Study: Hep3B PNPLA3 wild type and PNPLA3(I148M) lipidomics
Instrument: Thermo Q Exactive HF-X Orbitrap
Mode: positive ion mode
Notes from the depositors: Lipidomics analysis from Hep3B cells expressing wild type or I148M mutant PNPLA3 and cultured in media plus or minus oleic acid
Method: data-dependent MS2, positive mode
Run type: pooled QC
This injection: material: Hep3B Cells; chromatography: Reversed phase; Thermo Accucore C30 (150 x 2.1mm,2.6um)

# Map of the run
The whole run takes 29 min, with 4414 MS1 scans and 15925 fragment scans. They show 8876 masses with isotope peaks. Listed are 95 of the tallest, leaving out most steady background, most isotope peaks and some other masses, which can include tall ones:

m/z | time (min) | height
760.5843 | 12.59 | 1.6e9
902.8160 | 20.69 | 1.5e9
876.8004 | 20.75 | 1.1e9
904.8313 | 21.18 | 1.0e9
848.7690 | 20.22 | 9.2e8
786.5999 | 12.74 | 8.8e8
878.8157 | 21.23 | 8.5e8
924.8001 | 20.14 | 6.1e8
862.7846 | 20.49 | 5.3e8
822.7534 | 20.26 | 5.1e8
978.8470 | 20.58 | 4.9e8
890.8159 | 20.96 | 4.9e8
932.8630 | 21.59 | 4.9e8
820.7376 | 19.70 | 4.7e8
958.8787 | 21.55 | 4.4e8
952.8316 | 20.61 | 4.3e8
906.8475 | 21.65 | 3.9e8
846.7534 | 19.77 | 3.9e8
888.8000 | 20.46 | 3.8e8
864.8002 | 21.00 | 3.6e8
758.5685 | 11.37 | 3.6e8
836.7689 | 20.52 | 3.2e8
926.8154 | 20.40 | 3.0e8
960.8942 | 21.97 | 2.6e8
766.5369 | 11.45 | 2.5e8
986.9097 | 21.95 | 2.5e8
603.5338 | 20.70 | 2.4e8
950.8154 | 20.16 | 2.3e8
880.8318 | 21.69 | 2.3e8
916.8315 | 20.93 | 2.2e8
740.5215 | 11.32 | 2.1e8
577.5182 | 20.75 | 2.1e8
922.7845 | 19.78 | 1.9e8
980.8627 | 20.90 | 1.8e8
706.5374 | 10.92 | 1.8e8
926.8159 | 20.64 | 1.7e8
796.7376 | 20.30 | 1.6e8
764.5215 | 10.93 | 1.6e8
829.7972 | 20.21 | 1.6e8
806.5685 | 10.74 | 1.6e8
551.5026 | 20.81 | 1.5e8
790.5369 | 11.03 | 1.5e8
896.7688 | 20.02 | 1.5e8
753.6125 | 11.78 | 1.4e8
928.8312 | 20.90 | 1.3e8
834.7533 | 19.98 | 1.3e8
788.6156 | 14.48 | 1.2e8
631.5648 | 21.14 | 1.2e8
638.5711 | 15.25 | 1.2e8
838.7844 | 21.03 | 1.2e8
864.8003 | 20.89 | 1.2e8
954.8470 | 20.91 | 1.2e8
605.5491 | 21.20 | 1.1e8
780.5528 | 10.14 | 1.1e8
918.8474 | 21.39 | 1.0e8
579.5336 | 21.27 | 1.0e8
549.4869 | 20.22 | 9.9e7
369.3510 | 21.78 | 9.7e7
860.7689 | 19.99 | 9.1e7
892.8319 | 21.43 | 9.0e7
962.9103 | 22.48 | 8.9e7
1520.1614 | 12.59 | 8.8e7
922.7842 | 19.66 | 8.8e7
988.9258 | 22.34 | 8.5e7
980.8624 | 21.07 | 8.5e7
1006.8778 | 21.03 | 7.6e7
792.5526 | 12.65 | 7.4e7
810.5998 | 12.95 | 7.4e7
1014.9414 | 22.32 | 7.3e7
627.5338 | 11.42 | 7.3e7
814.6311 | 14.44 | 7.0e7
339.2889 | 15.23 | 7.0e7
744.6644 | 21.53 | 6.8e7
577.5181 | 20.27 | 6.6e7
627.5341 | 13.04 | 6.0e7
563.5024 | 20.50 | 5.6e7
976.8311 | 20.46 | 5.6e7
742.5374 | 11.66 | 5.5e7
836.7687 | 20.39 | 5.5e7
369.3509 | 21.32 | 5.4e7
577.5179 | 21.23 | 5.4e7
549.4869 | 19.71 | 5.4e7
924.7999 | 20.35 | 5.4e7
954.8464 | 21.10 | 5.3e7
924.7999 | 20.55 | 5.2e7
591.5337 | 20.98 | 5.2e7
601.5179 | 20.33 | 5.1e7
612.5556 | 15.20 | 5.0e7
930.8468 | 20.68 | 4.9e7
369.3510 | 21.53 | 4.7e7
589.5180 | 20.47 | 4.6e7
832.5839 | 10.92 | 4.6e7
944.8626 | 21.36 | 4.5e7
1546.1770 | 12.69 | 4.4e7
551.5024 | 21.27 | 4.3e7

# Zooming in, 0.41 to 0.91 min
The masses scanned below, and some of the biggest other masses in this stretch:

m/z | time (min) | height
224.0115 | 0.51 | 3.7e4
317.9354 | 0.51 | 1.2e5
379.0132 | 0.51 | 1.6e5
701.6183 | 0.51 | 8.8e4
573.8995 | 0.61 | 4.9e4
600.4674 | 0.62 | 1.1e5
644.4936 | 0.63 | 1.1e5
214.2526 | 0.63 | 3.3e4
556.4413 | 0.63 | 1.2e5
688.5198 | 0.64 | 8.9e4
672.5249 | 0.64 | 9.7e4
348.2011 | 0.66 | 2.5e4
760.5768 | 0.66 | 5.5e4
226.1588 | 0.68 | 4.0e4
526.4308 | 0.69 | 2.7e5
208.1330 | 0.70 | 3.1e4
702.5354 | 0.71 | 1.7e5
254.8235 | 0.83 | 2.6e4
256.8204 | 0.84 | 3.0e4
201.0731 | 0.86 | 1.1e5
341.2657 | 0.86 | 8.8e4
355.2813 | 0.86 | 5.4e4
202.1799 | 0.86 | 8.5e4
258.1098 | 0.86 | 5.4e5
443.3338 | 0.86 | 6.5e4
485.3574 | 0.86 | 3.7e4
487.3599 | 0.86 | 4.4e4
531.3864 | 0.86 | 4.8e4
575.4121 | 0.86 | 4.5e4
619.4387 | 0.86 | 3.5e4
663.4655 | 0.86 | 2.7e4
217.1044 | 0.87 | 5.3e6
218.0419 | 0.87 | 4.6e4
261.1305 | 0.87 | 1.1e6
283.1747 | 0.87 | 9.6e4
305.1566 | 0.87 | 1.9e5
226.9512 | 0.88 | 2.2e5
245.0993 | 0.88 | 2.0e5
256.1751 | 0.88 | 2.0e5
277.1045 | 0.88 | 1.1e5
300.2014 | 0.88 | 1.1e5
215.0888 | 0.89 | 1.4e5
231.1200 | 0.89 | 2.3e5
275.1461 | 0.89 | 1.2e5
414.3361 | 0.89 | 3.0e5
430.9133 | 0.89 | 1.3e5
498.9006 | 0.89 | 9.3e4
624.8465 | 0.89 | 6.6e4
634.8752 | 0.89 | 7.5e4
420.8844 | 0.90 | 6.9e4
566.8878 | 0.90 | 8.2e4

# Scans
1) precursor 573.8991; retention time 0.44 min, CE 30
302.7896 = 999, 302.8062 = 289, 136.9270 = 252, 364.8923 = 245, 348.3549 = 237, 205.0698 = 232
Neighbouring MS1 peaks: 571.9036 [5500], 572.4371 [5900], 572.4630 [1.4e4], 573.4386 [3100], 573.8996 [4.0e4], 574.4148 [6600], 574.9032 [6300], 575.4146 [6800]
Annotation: Likely inorganic or metal-containing ion.

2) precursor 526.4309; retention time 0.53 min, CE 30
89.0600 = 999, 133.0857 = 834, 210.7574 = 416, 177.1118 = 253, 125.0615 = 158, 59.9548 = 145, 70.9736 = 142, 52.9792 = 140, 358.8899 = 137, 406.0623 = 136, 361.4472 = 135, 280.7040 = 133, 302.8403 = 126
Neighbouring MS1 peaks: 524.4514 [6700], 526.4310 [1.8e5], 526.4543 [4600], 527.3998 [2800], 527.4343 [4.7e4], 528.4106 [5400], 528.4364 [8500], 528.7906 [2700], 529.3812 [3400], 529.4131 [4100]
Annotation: Tentative composition C27H60NO8+. The call may need more than this one scan.
Candidates for C27H56O8 [M+NH4]+, with the chance of each: CCCCCCCCCCCCCOCCOCCOCCOCCOCCOCCOCCO 13%; CC(C)CCCCCCCCCCOCCOCCOCCOCCOCCOCCOCCO 10%; something else 77%

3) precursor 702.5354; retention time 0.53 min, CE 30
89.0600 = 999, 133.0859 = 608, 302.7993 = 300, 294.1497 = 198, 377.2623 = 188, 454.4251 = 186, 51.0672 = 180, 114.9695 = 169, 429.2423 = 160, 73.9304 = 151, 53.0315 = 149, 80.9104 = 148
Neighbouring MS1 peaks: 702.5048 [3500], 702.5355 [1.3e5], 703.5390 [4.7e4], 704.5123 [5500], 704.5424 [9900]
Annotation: Tentative composition C35H76NO12+.

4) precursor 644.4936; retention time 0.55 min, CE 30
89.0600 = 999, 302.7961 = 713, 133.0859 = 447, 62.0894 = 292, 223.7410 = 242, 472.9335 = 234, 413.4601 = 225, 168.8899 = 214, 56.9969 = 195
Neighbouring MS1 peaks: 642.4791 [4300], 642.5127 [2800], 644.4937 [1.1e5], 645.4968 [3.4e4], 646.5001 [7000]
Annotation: Tentative composition C32H70NO11+.

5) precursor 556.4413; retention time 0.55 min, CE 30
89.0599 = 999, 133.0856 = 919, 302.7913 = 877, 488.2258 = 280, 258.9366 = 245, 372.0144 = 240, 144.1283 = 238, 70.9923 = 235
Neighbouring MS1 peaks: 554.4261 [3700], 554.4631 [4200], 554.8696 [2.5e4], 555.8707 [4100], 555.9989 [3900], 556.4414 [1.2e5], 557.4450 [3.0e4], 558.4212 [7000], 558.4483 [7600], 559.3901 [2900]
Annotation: Ion C28H62NO9+, likely [M+NH4]+ of C28H58O9; structure open. Some main peaks are unassigned, so the spectrum may be mixed.

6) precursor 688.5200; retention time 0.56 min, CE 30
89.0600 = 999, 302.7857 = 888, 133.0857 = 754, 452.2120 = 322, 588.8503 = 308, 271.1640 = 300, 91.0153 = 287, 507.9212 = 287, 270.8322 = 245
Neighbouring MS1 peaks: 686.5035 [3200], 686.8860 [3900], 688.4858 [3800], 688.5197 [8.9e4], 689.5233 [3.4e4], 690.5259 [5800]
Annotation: Tentative composition C34H74NO12+. Some main peaks are unassigned, so the spectrum may be mixed.

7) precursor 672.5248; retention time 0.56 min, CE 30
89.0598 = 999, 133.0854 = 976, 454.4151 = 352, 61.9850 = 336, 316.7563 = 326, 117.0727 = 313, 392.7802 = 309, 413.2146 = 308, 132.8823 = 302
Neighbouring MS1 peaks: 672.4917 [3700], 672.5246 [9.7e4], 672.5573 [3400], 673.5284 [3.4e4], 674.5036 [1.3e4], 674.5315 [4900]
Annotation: Tentative composition C34H74NO11+.

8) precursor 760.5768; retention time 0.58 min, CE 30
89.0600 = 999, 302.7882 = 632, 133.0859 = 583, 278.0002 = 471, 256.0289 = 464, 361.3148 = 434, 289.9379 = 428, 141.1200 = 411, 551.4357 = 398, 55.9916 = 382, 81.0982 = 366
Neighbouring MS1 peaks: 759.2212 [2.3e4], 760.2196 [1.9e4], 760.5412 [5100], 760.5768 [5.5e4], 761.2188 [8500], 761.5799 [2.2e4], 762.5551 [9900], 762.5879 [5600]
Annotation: Tentative composition C38H82NO13+.

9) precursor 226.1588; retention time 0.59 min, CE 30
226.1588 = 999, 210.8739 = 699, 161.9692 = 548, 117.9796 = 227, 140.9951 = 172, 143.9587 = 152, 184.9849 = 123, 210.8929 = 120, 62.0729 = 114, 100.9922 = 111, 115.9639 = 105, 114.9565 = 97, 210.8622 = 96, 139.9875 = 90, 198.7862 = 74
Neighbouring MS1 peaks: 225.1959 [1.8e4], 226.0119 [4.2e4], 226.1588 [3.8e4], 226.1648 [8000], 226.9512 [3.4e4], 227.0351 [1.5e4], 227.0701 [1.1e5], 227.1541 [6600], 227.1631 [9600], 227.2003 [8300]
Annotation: Likely inorganic or metal-containing ion. The spectrum may be mixed.

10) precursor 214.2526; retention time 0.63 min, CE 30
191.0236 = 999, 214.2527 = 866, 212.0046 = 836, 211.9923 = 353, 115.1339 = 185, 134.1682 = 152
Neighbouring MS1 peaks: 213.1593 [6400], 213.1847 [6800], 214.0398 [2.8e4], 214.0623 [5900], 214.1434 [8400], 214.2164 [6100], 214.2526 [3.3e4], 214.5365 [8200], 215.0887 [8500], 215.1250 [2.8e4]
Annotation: Tentative composition C14H32N+. Some main peaks are unassigned, so the spectrum may be mixed. The spectrum may be mixed.

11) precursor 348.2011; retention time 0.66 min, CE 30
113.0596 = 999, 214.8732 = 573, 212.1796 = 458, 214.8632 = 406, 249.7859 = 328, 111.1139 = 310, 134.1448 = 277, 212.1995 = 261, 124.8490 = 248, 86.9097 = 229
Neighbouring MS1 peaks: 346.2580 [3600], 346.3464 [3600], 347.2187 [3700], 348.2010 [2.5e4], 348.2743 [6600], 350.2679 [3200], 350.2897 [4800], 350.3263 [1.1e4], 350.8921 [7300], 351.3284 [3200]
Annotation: Tentatively Tetraethylene glycol dimethacrylate, C=C(C)C(=O)OCCOCCOCCOCCOC(=O)C(=C)C (C16H26O7, [M+NH4]+). Some main peaks are unassigned, so the spectrum may be mixed.

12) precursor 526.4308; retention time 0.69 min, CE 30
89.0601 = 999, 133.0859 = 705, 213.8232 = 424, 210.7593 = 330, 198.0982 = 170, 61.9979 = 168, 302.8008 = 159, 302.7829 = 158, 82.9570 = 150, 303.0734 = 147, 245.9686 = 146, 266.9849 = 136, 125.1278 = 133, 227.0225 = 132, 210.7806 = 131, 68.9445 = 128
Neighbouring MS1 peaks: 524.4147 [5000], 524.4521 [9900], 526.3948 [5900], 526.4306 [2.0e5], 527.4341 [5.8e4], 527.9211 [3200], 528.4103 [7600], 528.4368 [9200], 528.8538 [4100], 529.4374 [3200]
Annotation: No confident match or formula.

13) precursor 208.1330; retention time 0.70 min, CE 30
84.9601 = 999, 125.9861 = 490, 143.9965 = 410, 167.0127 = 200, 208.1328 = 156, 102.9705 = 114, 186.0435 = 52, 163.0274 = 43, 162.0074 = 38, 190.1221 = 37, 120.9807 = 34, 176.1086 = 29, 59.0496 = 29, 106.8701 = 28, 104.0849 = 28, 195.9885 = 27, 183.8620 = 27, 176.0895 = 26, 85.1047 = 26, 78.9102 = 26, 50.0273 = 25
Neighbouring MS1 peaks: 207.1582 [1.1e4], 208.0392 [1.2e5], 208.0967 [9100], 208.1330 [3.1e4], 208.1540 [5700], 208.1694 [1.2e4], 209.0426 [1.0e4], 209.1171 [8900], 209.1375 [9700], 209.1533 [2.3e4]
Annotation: Tentative composition C12H18NO2+. The call may need more than this one scan. Some main peaks are unassigned, so the spectrum may be mixed. The spectrum may be mixed.

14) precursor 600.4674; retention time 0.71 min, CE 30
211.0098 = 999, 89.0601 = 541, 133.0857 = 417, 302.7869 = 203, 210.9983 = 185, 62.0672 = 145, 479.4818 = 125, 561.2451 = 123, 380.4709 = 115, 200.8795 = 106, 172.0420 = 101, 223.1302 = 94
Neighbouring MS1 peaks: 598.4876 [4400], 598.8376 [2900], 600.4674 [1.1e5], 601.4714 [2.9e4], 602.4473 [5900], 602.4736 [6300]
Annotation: Ion formula C30H66NO10+; adduct and structure open.

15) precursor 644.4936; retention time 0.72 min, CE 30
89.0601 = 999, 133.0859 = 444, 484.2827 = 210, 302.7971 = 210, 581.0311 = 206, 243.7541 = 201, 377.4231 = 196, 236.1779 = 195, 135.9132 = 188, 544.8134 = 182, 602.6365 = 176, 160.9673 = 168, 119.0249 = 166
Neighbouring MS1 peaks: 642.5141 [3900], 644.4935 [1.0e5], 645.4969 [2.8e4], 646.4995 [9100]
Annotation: Ion C32H70NO11+, likely [M+NH4]+ of C32H66O11; structure open.

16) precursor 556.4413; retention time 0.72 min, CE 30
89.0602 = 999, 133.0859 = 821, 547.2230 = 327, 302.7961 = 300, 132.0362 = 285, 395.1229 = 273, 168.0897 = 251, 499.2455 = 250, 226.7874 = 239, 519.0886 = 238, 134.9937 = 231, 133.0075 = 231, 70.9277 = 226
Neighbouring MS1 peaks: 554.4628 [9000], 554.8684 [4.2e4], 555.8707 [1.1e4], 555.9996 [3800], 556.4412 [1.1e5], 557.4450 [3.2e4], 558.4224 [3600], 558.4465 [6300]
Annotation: Ion C28H62NO9+, likely [M+NH4]+ of C28H58O9; structure open. Some main peaks are unassigned, so the spectrum may be mixed.

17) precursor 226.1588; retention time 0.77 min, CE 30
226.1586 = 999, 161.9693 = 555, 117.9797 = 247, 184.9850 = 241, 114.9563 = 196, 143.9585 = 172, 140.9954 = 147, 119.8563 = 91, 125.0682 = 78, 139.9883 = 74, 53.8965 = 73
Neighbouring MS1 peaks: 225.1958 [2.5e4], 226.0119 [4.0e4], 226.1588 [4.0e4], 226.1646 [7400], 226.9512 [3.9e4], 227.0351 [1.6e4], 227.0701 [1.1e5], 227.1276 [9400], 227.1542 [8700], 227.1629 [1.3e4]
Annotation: Likely inorganic or metal-containing ion. The spectrum may be mixed.

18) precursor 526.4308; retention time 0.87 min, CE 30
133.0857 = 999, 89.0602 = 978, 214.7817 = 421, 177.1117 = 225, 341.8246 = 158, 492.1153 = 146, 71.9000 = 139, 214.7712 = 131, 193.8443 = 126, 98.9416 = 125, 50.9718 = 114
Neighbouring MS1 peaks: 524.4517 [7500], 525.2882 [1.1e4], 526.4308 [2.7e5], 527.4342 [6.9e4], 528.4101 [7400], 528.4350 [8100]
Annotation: Tentative composition C27H60NO8+.

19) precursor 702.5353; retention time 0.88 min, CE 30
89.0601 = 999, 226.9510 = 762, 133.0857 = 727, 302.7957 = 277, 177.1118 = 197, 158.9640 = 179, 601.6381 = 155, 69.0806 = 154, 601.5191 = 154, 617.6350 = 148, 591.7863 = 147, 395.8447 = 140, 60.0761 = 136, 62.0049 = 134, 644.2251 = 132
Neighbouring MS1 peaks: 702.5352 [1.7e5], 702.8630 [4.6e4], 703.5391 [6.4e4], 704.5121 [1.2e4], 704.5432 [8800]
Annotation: Tentative composition C35H76NO12+. The call may need more than this one scan. Some main peaks are unassigned, so the spectrum may be mixed.

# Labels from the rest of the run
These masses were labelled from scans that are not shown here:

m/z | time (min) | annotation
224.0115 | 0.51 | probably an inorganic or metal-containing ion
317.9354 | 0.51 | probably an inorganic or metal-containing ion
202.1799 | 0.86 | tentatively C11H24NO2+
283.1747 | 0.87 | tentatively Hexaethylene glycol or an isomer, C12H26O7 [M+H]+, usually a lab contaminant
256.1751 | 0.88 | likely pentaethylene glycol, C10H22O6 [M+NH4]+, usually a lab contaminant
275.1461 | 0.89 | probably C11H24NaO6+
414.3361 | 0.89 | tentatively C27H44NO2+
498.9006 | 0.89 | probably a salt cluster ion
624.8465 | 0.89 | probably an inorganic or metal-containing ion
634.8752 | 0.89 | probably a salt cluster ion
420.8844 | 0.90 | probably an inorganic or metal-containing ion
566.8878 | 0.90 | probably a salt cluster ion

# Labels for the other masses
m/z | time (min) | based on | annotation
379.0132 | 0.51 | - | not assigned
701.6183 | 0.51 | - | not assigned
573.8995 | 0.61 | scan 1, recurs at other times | probably an inorganic or metal-containing ion (perhaps background, or a peak's tail)
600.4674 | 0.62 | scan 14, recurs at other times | probably C30H66NO10+ (perhaps background, or a peak's tail)
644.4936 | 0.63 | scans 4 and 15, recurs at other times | probably C32H66O11 [M+NH4]+ (perhaps background, or a peak's tail)
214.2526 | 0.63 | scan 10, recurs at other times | tentatively C14H32N+ (the spectrum may be mixed) (perhaps background, or a peak's tail)
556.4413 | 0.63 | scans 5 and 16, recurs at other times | probably C28H58O9 [M+NH4]+ (the spectrum may be mixed) (perhaps background, or a peak's tail)
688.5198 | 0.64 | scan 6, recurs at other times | tentatively C34H74NO12+ (the spectrum may be mixed) (perhaps background, or a peak's tail)
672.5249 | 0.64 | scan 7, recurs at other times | tentatively C34H74NO11+ (perhaps background, or a peak's tail)
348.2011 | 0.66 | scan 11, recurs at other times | tentatively Tetraethylene glycol dimethacrylate, C16H26O7 [M+NH4]+ (the spectrum may be mixed), usually a lab contaminant (perhaps background, or a peak's tail)
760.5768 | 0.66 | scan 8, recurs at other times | tentatively C38H82NO13+ (perhaps background, or a peak's tail)
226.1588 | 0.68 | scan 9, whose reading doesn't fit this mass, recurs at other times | not assigned (perhaps background, or a peak's tail)
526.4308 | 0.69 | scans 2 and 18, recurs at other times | tentatively C27H60NO8+ (perhaps background, or a peak's tail)
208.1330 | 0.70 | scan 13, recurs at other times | tentatively C12H18NO2+ (the spectrum may be mixed) (perhaps background, or a peak's tail)
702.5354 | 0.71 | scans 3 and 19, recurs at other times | tentatively C35H76NO12+ (perhaps background, or a peak's tail)
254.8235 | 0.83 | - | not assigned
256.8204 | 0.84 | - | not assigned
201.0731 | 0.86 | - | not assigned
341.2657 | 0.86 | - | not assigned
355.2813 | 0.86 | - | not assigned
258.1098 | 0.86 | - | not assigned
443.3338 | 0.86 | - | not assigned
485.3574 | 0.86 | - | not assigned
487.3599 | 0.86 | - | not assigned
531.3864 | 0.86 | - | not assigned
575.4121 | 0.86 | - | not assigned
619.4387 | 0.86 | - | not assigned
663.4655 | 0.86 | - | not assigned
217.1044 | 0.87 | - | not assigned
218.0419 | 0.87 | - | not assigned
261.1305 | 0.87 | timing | probably [M+Na]+ of the molecule that gives 256.1751 (likely pentaethylene glycol), usually a lab contaminant
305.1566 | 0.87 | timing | probably [M+Na]+ of the molecule that gives 283.1747 (tentatively Hexaethylene glycol or an isomer), usually a lab contaminant
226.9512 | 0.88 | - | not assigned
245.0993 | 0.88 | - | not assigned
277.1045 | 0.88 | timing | probably [M+K]+ of the molecule that gives 256.1751 (likely pentaethylene glycol), usually a lab contaminant
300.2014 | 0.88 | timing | probably [M+NH4]+ of the molecule that gives 283.1747 (tentatively Hexaethylene glycol or an isomer), usually a lab contaminant
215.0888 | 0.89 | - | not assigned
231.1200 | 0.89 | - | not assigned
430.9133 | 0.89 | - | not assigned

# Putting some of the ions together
- At 0.87 min, 3 masses probably come from one molecule, tentatively Hexaethylene glycol or an isomer (C12H26O7), usually a lab contaminant: 283.1747 [M+H]+, 305.1566 [M+Na]+ and 300.2014 [M+NH4]+.
- At 0.88 min, 3 masses probably come from one molecule, likely pentaethylene glycol (C10H22O6), usually a lab contaminant: 256.1751 [M+NH4]+, 261.1305 [M+Na]+ and 277.1045 [M+K]+.